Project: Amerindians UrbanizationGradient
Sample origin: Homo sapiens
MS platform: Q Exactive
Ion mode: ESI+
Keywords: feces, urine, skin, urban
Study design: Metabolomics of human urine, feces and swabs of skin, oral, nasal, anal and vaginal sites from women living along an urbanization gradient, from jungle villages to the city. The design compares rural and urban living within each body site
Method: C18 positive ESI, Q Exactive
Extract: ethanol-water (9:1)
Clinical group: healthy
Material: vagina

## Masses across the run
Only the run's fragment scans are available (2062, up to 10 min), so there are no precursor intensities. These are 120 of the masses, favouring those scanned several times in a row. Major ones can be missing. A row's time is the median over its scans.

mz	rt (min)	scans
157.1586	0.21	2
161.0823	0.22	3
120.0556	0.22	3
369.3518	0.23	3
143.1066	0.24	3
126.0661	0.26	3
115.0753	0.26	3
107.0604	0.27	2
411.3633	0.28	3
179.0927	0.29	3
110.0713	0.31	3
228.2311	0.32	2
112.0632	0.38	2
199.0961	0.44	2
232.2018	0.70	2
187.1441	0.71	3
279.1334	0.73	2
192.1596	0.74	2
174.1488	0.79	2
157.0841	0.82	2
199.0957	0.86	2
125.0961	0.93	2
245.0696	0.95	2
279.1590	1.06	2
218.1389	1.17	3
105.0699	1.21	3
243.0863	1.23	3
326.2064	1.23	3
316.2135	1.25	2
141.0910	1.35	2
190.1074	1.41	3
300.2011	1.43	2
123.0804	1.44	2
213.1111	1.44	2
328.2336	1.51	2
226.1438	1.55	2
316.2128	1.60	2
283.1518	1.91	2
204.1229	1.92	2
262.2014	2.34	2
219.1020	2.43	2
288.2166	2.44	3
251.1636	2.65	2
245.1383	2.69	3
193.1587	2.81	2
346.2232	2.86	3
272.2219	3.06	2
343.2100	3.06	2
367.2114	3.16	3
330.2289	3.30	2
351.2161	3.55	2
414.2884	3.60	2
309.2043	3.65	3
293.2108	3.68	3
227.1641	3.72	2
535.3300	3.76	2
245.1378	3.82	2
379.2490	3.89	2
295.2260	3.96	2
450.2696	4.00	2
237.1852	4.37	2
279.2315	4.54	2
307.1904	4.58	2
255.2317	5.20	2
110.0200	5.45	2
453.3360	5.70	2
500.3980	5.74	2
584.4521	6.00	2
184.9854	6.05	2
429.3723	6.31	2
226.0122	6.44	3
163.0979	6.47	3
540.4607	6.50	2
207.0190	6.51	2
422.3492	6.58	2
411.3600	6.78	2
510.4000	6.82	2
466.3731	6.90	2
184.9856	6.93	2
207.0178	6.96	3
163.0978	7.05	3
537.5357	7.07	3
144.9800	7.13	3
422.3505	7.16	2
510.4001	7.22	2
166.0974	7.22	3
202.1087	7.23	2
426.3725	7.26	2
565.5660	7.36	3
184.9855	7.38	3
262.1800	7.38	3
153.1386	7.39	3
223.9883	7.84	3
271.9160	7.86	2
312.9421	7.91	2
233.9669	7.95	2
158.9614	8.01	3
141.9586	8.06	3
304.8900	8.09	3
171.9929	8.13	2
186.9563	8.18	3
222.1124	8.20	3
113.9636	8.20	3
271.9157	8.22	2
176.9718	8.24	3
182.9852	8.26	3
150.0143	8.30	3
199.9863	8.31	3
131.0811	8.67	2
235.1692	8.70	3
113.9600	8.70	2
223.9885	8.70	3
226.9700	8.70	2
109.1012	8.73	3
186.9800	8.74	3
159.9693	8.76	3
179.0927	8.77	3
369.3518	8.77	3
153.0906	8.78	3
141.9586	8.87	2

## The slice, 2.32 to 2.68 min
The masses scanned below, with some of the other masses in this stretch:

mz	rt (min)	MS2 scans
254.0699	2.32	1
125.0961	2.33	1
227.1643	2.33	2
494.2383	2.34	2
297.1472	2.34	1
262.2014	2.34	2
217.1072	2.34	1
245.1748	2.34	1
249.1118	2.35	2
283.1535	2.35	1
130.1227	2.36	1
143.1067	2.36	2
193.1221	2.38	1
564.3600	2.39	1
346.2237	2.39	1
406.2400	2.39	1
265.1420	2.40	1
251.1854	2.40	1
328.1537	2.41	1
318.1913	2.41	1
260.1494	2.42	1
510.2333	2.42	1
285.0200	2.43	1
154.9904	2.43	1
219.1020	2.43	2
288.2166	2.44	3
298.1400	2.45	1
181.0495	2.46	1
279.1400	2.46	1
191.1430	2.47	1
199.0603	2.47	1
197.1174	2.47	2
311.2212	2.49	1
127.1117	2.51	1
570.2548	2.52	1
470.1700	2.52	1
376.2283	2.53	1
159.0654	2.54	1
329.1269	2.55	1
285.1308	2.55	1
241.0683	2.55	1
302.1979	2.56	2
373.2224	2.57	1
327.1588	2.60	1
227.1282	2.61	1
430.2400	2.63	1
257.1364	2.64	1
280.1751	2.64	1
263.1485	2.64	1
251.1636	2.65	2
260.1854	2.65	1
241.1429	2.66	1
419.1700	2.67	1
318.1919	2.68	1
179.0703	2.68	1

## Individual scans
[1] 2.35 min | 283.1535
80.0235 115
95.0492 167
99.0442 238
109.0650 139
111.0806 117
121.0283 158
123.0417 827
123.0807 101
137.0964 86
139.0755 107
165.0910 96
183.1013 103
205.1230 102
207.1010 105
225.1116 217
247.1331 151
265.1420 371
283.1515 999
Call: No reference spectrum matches. No confident formula. Losses from the precursor: 2 H2O to 247.1331, C6H10O4 to 137.0964. Low-mass fragments fit 137.0964 C9H13O+, 80.0235 C3H2N3+.

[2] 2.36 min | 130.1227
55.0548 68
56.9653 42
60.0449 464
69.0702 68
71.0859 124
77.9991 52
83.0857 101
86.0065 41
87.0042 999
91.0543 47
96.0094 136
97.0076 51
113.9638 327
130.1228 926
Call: Ion formula probably C7H16NO+.

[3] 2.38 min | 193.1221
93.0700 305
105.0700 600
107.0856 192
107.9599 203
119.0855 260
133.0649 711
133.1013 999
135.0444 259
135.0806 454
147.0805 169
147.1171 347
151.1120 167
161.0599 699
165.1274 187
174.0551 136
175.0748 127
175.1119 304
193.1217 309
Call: The ion is C12H17O2+. Confidence 1.00.
Structure candidates for C12H18O3 [M+H-H2O]+, most likely first:
- 0.11 Jasmonic acid, CCC=CCC1C(=O)CCC1CC(=O)O
- 0.89 not listed
Peak assignments:
- 93.0700: C7H9+ loss of C5H8O2
- 105.0700: C8H9+ loss of C4H8O2
- 107.0856: C8H11+ loss of C4H6O2
- 119.0855: C9H11+ loss of C3H6O2
- 133.0649: C9H9O+ loss of C3H8O
- 133.1013: C10H13+ loss of C2H4O2
- 135.0444: C8H7O2+ loss of C4H10
- 135.0806: C9H11O+ loss of C3H6O
- 147.0805: C10H11O+ loss of C2H6O
- 147.1171: C11H15+ loss of CH2O2
- 151.1120: C10H15O+ loss of C2H2O
- 165.1274: C11H17O+ loss of CO
- 175.1119: C12H15O+ loss of H2O
- 193.1217: precursor

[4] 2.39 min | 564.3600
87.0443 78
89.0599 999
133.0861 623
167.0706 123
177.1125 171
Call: Tentative: dodecaethylene glycol (C24H50O13, [M+NH4]+), OCCOCCOCCOCCOCCOCCOCCOCCOCCOCCOCCOCCO, or a close isomer. Class: Organic oxygen compounds > Organooxygen compounds.
Peak assignments:
- 87.0443: C4H7O2+
- 89.0599: C4H9O2+
- 133.0861: C6H13O3+
- 177.1125: C8H17O4+

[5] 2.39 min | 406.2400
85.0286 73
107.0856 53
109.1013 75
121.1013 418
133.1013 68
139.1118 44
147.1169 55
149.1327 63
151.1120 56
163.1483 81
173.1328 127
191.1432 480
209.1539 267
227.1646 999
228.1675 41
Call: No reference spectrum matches. Tentative formulas, best first: C23H36NO3S+, score 0.40; C26H32NO3+, score 0.11. Low-mass fragments fit 173.1328 C13H17+, 163.1483 C12H19+, 149.1327 C11H17+, 147.1169 C11H15+, 133.1013 C10H13+, 109.1013 C8H13+, 107.0856 C8H11+, 85.0286 C4H5O2+.

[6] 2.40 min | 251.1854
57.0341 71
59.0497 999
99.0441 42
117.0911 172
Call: C12H27O5+; most likely C12H26O5 as [M+H]+. No structure assigned. Confidence 0.99. Class: Organooxygen compounds.
Structure candidates for C12H26O5 [M+H]+, most likely first:
- 0.48 Tetrapropylene glycol, CC(O)COC(C)COC(C)COC(C)CO
- 0.05 CC(O)COCC(C)OC(C)COCC(C)O
- 0.04 1-[2-[2-(2-hydroxypropoxy)propoxy]propoxy]propan-2-ol, CC(O)COCC(C)OCC(C)OCC(C)O
- 0.04 CC(O)COC(C)COCC(C)OCC(C)O
- 0.39 not listed
Peak assignments:
- 57.0341: C3H5O+
- 59.0497: C3H7O+ loss of C9H20O4
- 99.0441: C5H7O2+
- 117.0911: C6H13O2+ loss of C6H14O3

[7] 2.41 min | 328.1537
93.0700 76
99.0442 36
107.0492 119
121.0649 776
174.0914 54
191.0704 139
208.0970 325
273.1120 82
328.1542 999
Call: [M+H]+ of C19H21NO4; best candidate, uncertain: COc1cc(C=CC=NCCc2ccc(O)cc2)cc(OC)c1O. Confidence 0.53.
Structure candidates for C19H21NO4 [M+H]+, most likely first:
- 0.53 COc1cc(C=CC=NCCc2ccc(O)cc2)cc(OC)c1O
- 0.47 not listed
Peak assignments:
- 93.0700: C7H9+
- 99.0442: C5H7O2+
- 107.0492: C7H7O+
- 121.0649: C8H9O+
- 174.0914: C11H12NO+ loss of C8H10O3
- 191.0704: C11H11O3+ loss of C8H11NO
- 208.0970: C11H14NO3+ loss of C8H8O
- 273.1120: C16H17O4+ loss of C3H5N
- 328.1542: precursor

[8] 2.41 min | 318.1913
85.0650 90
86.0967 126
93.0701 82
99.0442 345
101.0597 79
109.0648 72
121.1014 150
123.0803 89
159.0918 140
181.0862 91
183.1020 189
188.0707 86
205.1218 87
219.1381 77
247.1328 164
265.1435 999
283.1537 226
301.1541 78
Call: C15H28NO6+; most likely C15H24O6 as [M+NH4]+. No structure assigned. Confidence 0.97.
Peak assignments:
- 85.0650: C5H9O+
- 93.0701: C7H9+
- 99.0442: C5H7O2+
- 101.0597: C5H9O2+
- 109.0648: C7H9O+
- 123.0803: C8H11O+ loss of C7H17NO5
- 183.1020: C10H15O3+ loss of C5H13NO3
- 205.1218: C13H17O2+
- 219.1381: C14H19O2+
- 247.1328: C15H19O3+
- 265.1435: C15H21O4+ loss of 2 H2O + NH3
- 283.1537: C15H23O5+ loss of H2O + NH3

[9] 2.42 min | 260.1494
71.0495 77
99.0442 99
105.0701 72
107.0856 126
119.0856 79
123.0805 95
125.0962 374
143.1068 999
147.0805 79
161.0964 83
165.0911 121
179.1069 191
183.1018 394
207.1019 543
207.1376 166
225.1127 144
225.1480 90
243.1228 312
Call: The ion is C12H22NO5+. Confidence 1.00.
Peak assignments:
- 71.0495: C4H7O+ loss of C8H15NO4
- 99.0442: C5H7O2+ loss of C7H15NO3
- 105.0701: C8H9+
- 107.0856: C8H11+ loss of C4H11NO5
- 119.0856: C9H11+
- 123.0805: C8H11O+ loss of C4H11NO4
- 125.0962: C8H13O+ loss of C4H9NO4
- 143.1068: C8H15O2+ loss of C4H7NO3
- 147.0805: C10H11O+
- 161.0964: C11H13O+
- 165.0911: C10H13O2+
- 179.1069: C11H15O2+
- 183.1018: C10H15O3+ loss of C2H7NO2
- 207.1019: C12H15O3+ loss of 2 H2O + NH3
- 225.1127: C12H17O4+ loss of H2O + NH3
- 243.1228: C12H19O5+ loss of NH3

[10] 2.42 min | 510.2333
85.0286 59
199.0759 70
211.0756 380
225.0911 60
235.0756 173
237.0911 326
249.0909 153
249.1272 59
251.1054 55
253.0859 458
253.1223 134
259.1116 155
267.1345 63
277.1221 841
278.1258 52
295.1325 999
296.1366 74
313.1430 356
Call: C25H36NO10+; most likely C25H32O10 as [M+NH4]+. No structure assigned. Confidence 1.00.
Peak assignments:
- 85.0286: C4H5O2+
- 199.0759: C13H11O2+
- 211.0756: C14H11O2+
- 225.0911: C15H13O2+
- 235.0756: C16H11O2+
- 237.0911: C16H13O2+
- 249.0909: C17H13O2+
- 249.1272: C18H17O+
- 253.0859: C16H13O3+
- 253.1223: C17H17O2+
- 259.1116: C19H15O+
- 277.1221: C19H17O2+
- 313.1430: C19H21O4+ loss of C6H15NO6

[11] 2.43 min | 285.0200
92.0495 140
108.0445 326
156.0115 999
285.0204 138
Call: Level 2: Sulfachloropyridazine | C10H9ClN4O2S | [M+H]+ | Nc1ccc(S(=O)(=O)Nc2ccc(Cl)nn2)cc1 The spectrum does not separate it from Sulfaclozine (Nc1ccc(S(=O)(=O)Nc2cncc(Cl)n2)cc1).
Peak assignments:
- 92.0495: C6H6N+ loss of C4H4ClN3O2S
- 108.0445: C6H6NO+ loss of C4H4ClN3OS
- 156.0115: C6H6NO2S+ loss of C4H4ClN3
- 285.0204: precursor

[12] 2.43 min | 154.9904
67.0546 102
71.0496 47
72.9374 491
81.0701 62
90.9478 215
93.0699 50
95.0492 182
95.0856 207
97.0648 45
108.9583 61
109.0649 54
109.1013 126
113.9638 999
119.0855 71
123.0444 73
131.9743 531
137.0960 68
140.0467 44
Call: Likely inorganic or metal-containing ion. Confidence 0.80.

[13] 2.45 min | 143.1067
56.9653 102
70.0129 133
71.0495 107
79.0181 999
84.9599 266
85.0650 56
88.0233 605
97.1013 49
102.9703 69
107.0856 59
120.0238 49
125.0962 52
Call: C8H15O2+; most likely C8H14O2 as [M+H]+. No structure assigned. Some main peaks are unassigned, so the spectrum may be mixed.

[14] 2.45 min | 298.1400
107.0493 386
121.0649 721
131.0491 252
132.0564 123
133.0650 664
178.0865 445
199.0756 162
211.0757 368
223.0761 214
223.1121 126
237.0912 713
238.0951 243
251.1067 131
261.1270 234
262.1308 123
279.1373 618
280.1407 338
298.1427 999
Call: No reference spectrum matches. No confident formula.

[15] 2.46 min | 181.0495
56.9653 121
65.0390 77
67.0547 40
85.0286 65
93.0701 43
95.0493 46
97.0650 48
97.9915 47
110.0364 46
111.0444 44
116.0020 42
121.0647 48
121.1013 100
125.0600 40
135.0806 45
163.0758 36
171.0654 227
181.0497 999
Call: [M+H-H2O]+ of C9H10O5; best candidate, uncertain: Syringic acid, COc1cc(C(=O)O)cc(OC)c1O.

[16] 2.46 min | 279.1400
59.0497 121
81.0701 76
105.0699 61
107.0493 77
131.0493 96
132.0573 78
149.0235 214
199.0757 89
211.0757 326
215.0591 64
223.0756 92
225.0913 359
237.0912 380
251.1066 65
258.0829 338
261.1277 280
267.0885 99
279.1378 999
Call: The ion is C19H19O2+. Confidence 1.00.
Structure candidates for C19H18O2 [M+H]+, most likely first:
- 0.11 Oc1ccc2cc1-c1cc(ccc1O)CCC=CC=CC2
- 0.89 not listed
Peak assignments:
- 59.0497: C3H7O+
- 81.0701: C6H9+ loss of C13H10O2
- 105.0699: C8H9+ loss of C11H10O2
- 107.0493: C7H7O+ loss of C12H12O
- 131.0493: C9H7O+ loss of C10H12O
- 132.0573: C9H8O+•
- 199.0757: C13H11O2+ loss of C6H8
- 211.0757: C14H11O2+ loss of C5H8
- 223.0756: C15H11O2+ loss of C4H8
- 225.0913: C15H13O2+ loss of C4H6
- 237.0912: C16H13O2+ loss of C3H6
- 251.1066: C17H15O2+ loss of C2H4
- 261.1277: C19H17O+ loss of H2O
- 279.1378: precursor

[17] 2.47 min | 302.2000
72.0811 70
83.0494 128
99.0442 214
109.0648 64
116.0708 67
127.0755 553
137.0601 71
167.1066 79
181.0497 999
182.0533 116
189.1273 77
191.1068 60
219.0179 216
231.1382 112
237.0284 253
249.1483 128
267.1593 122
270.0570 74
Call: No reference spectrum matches. No confident formula. Low-mass fragments fit 83.0494 C5H7O+, 72.0811 C4H10N+.

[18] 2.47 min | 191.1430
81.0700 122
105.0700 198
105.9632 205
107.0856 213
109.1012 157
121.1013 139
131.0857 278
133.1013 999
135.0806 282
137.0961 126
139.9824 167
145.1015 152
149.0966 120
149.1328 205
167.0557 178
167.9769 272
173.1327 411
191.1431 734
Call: The ion is C13H19O+. Confidence 1.00.
Peak assignments:
- 81.0700: C6H9+ loss of C7H10O
- 105.0700: C8H9+ loss of C5H10O
- 107.0856: C8H11+ loss of C5H8O
- 109.1012: C8H13+ loss of C5H6O
- 131.0857: C10H11+ loss of C3H8O
- 133.1013: C10H13+ loss of C3H6O
- 135.0806: C9H11O+ loss of C4H8
- 137.0961: C9H13O+ loss of C4H6
- 145.1015: C11H13+ loss of C2H6O
- 149.0966: C10H13O+ loss of C3H6
- 149.1328: C11H17+ loss of C2H2O
- 173.1327: C13H17+ loss of H2O
- 191.1431: precursor

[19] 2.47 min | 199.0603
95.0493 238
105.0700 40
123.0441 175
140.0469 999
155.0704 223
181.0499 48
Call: C9H10O5, [M+H]+: Syringic acid or an isomer (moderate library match). COc1cc(C(=O)O)cc(OC)c1O.
Peak assignments:
- 95.0493: C6H7O+ loss of C3H4O4
- 123.0441: C7H7O2+ loss of C2H4O3
- 140.0469: C7H8O3+•
- 155.0704: C8H11O3+ loss of CO2
- 181.0499: C9H9O4+ loss of H2O

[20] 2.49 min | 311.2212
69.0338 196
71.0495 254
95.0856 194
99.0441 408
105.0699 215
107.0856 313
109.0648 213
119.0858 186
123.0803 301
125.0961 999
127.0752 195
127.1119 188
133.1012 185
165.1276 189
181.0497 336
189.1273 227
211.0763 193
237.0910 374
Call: Tentatively the lipid FA 18:3;O2 (C18H30O4, [M+H]+). Confidence 0.57.
Peak assignments:
- 69.0338: C4H5O+
- 71.0495: C4H7O+
- 95.0856: C7H11+
- 99.0441: C5H7O2+
- 105.0699: C8H9+
- 107.0856: C8H11+
- 109.0648: C7H9O+
- 119.0858: C9H11+ loss of C9H20O4
- 123.0803: C8H11O+ loss of C10H20O3
- 125.0961: C8H13O+ loss of C10H18O3
- 127.0752: C7H11O2+ loss of C11H20O2
- 127.1119: C8H15O+ loss of C10H16O3
- 133.1012: C10H13+ loss of C8H18O4
- 165.1276: C11H17O+ loss of C7H14O3

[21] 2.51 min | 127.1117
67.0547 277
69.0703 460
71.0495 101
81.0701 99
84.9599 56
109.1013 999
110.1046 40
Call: The ion is C8H15O+. Confidence 1.00.
Peak assignments:
- 67.0547: C5H7+ loss of C3H8O
- 69.0703: C5H9+ loss of C3H6O
- 71.0495: C4H7O+ loss of C4H8
- 81.0701: C6H9+ loss of C2H6O
- 109.1013: C8H13+ loss of H2O

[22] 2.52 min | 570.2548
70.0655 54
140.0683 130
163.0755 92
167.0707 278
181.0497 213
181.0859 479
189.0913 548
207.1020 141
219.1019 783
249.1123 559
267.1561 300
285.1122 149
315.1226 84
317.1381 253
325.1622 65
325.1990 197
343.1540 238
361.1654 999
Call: C27H40NO12+; most likely C27H36O12 as [M+NH4]+. No structure assigned. Confidence 0.92.
Peak assignments:
- 163.0755: C10H11O2+
- 167.0707: C9H11O3+
- 181.0497: C9H9O4+
- 181.0859: C10H13O3+
- 189.0913: C12H13O2+
- 207.1020: C12H15O3+
- 219.1019: C13H15O3+
- 249.1123: C14H17O4+
- 285.1122: C17H17O4+
- 315.1226: C18H19O5+
- 317.1381: C18H21O5+
- 343.1540: C20H23O5+
- 361.1654: C20H25O6+

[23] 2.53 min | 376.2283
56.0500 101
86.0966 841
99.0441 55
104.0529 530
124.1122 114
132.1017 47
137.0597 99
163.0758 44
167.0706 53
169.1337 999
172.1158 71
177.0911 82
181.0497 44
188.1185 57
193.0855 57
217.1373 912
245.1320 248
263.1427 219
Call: [M+H]+ of C17H33N3O4S; a weak lead is Met-Leu-Leu, CSCCC(N)C(=O)NC(CC(C)C)C(=O)NC(CC(C)C)C(=O)O or something close to it. Confidence 0.52.
Peak assignments:
- 56.0500: C3H6N+
- 86.0966: C5H12N+
- 99.0441: C5H7O2+
- 104.0529: C4H10NS+
- 124.1122: C8H14N+
- 132.1017: C6H14NO2+
- 137.0597: C8H9O2+
- 163.0758: C10H11O2+
- 167.0706: C9H11O3+
- 169.1337: C9H17N2O+
- 172.1158: C9H18NS+
- 177.0911: C11H13O2+
- 181.0497: C9H9O4+
- 188.1185: C11H14N3+
- 193.0855: C11H13O3+
- 217.1373: C10H21N2OS+ loss of C7H13NO3
- 245.1320: C11H21N2O2S+ loss of C6H13NO2
- 263.1427: C11H23N2O3S+ loss of C6H11NO

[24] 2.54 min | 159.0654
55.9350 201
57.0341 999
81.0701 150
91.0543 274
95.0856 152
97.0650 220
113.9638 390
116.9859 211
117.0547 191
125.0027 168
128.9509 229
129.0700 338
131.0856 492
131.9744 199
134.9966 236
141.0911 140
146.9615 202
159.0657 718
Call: C7H11O4+; most likely C7H10O4 as [M+H]+. No structure assigned. Some main peaks are unassigned, so the spectrum may be mixed.

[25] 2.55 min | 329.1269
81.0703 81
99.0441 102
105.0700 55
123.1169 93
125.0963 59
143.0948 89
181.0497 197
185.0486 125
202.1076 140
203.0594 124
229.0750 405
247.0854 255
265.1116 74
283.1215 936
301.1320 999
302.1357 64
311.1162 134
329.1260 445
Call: Likely metal adduct ion. This scan alone may not settle the call. Confidence 0.77.

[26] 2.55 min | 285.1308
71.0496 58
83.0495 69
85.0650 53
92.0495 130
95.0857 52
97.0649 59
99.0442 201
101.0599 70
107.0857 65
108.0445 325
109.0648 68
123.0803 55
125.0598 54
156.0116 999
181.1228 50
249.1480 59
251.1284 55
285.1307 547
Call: Ion formula probably C12H22NaO6+. Another ion of the same compound would help confirm this. Some main peaks are unassigned, so the spectrum may be mixed.

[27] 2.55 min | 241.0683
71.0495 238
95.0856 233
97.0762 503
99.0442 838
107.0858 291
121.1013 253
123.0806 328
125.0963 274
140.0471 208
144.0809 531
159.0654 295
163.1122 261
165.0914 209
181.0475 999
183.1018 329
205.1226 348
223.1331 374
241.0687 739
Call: Ion formula probably C9H14NaO6+. Confidence 0.77.
Structure candidates for C9H14O6 [M+Na]+, most likely first:
- 0.08 3-acetyloxy-2-(acetyloxymethyl)-2-methylpropanoic acid, CC(=O)OCC(C)(COC(C)=O)C(=O)O
- 0.05 triacetin, CC(=O)OCC(COC(C)=O)OC(C)=O
- 0.87 not listed
Peak assignments:
- 71.0495: C4H7O+ loss of C5H7NaO5
- 95.0856: C7H11+ loss of C2H3NaO6
- 99.0442: C5H7O2+ loss of C4H7NaO4
- 123.0806: C8H11O+ loss of CH3NaO5
- 140.0471: C7H8O3+•
- 159.0654: C7H11O4+ loss of C2H3NaO2
- 181.0475: C7H10NaO4+ loss of C2H4O2
- 241.0687: precursor

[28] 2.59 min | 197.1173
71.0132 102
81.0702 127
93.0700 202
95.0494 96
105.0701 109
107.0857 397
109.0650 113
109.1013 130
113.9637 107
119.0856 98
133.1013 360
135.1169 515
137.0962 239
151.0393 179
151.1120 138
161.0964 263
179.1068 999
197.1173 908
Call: [M+H]+ of C11H16O3. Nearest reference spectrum Loliolide, C1=C2C(C)(C)CC(O)CC2(C)OC1=O; the fit is partial, so an isomer is as likely. Class: Organoheterocyclic compounds > Benzofurans.
Peak assignments:
- 81.0702: C6H9+ loss of C5H8O3
- 93.0700: C7H9+ loss of C4H8O3
- 95.0494: C6H7O+ loss of C5H10O2
- 105.0701: C8H9+ loss of C3H8O3
- 107.0857: C8H11+ loss of C3H6O3
- 109.0650: C7H9O+ loss of C4H8O2
- 109.1013: C8H13+ loss of C3H4O3
- 119.0856: C9H11+ loss of C2H6O3
- 133.1013: C10H13+ loss of CH2O2 + H2O
- 135.1169: C10H15+ loss of CH2O3
- 137.0962: C9H13O+ loss of C2H4O2
- 151.1120: C10H15O+ loss of CH2O2
- 161.0964: C11H13O+ loss of 2 H2O
- 179.1068: C11H15O2+ loss of H2O
- 197.1173: precursor

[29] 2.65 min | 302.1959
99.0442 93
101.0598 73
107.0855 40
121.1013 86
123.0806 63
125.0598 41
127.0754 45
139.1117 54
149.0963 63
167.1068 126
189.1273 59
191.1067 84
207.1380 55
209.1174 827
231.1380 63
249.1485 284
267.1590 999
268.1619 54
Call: The ion is C15H28NO5+. Confidence 1.00.
Peak assignments:
- 99.0442: C5H7O2+
- 101.0598: C5H9O2+
- 107.0855: C8H11+ loss of C7H17NO5
- 123.0806: C8H11O+ loss of C7H17NO4
- 125.0598: C7H9O2+ loss of C8H19NO3
- 127.0754: C7H11O2+ loss of C8H17NO3
- 139.1117: C9H15O+ loss of C6H13NO4
- 149.0963: C10H13O+
- 167.1068: C10H15O2+ loss of C5H13NO3
- 189.1273: C13H17O+
- 191.1067: C12H15O2+
- 207.1380: C13H19O2+
- 209.1174: C12H17O3+
- 231.1380: C15H19O2+
- 249.1485: C15H21O3+ loss of 2 H2O + NH3
- 267.1590: C15H23O4+ loss of H2O + NH3

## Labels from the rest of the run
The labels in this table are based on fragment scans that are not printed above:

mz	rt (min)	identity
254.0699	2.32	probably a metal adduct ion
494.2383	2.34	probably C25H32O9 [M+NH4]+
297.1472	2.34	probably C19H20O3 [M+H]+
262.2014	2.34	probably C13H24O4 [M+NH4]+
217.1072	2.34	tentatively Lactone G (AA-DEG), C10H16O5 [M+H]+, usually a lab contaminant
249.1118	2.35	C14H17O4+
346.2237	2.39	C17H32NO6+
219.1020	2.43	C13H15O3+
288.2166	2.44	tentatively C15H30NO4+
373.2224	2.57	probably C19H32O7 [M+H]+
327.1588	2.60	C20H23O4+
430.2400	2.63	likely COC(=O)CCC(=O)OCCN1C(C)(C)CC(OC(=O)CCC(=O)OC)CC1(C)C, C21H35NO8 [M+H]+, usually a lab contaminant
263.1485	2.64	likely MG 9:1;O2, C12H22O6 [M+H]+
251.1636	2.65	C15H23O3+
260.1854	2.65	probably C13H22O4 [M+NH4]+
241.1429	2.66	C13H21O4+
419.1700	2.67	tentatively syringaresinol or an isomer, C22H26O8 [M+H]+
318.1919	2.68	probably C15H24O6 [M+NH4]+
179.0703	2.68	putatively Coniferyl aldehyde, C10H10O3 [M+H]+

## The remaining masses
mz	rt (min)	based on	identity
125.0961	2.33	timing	probably [M+H-H2O]+ of the molecule that gives 143.1067 (C8H14O2)
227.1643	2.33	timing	probably [M+H-H2O]+ of the molecule that gives 262.2014 (C13H24O4)
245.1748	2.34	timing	probably [M+H]+ of the molecule that gives 262.2014 (C13H24O4)
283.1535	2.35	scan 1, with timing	probably [M+H-H2O]+ of the molecule that gives 318.1913 (C15H24O6)
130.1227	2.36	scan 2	tentatively C7H16NO+
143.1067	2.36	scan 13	probably C8H14O2 [M+H]+ (the spectrum may be mixed)
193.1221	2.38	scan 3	C12H17O2+
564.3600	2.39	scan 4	tentatively dodecaethylene glycol or an isomer, C24H50O13 [M+NH4]+, usually a lab contaminant
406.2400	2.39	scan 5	unlabelled
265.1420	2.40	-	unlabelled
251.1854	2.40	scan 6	probably C12H26O5 [M+H]+
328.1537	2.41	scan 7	tentatively COc1cc(C=CC=NCCc2ccc(O)cc2)cc(OC)c1O, C19H21NO4 [M+H]+
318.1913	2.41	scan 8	probably C15H24O6 [M+NH4]+
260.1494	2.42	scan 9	C12H22NO5+
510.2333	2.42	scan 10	probably C25H32O10 [M+NH4]+
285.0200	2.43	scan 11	putatively Sulfachloropyridazine or an isomer, C10H9ClN4O2S [M+H]+, often an added standard
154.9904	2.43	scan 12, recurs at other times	probably an inorganic or metal-containing ion (perhaps background, or a peak's tail)
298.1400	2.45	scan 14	unlabelled
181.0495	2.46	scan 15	tentatively Syringic acid, C9H10O5 [M+H-H2O]+
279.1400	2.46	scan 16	C19H19O2+
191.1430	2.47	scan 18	C13H19O+
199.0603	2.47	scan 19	tentatively Syringic acid or an isomer, C9H10O5 [M+H]+
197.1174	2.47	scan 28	tentatively Loliolide or an isomer, C11H16O3 [M+H]+
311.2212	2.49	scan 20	tentatively FA 18:3;O2, C18H30O4 [M+H]+
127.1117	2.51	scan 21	C8H15O+
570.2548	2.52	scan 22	probably C27H36O12 [M+NH4]+
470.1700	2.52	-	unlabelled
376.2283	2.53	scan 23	tentatively Met-Leu-Leu or an isomer, C17H33N3O4S [M+H]+
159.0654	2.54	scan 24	probably C7H10O4 [M+H]+ (the spectrum may be mixed)
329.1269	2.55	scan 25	probably a metal adduct ion
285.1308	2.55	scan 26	tentatively C12H22NaO6+ (the spectrum may be mixed)
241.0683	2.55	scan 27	tentatively C9H14NaO6+
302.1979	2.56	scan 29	C15H28NO5+
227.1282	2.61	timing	probably [M+H-2H2O]+ of the molecule that gives 263.1485 (likely MG 9:1;O2)
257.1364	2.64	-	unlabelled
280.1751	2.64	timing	probably [M+NH4]+ of the molecule that gives 263.1485 (likely MG 9:1;O2)

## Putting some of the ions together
- At 2.34 min, 3 masses probably come from one molecule, C13H24O4: 262.2014 [M+NH4]+, 245.1748 [M+H]+ and 227.1643 [M+H-H2O]+.
- At 2.36 min, 2 masses probably come from one molecule, C8H14O2: 143.1067 [M+H]+ and 125.0961 [M+H-H2O]+.
- At 2.41 min, 2 masses probably come from one molecule, C15H24O6: 318.1913 [M+NH4]+ and 283.1535 [M+H-H2O]+.
- At 2.64 min, 3 masses probably come from one molecule, likely MG 9:1;O2 (C12H22O6): 263.1485 [M+H]+, 280.1751 [M+NH4]+ and 227.1282 [M+H-2H2O]+.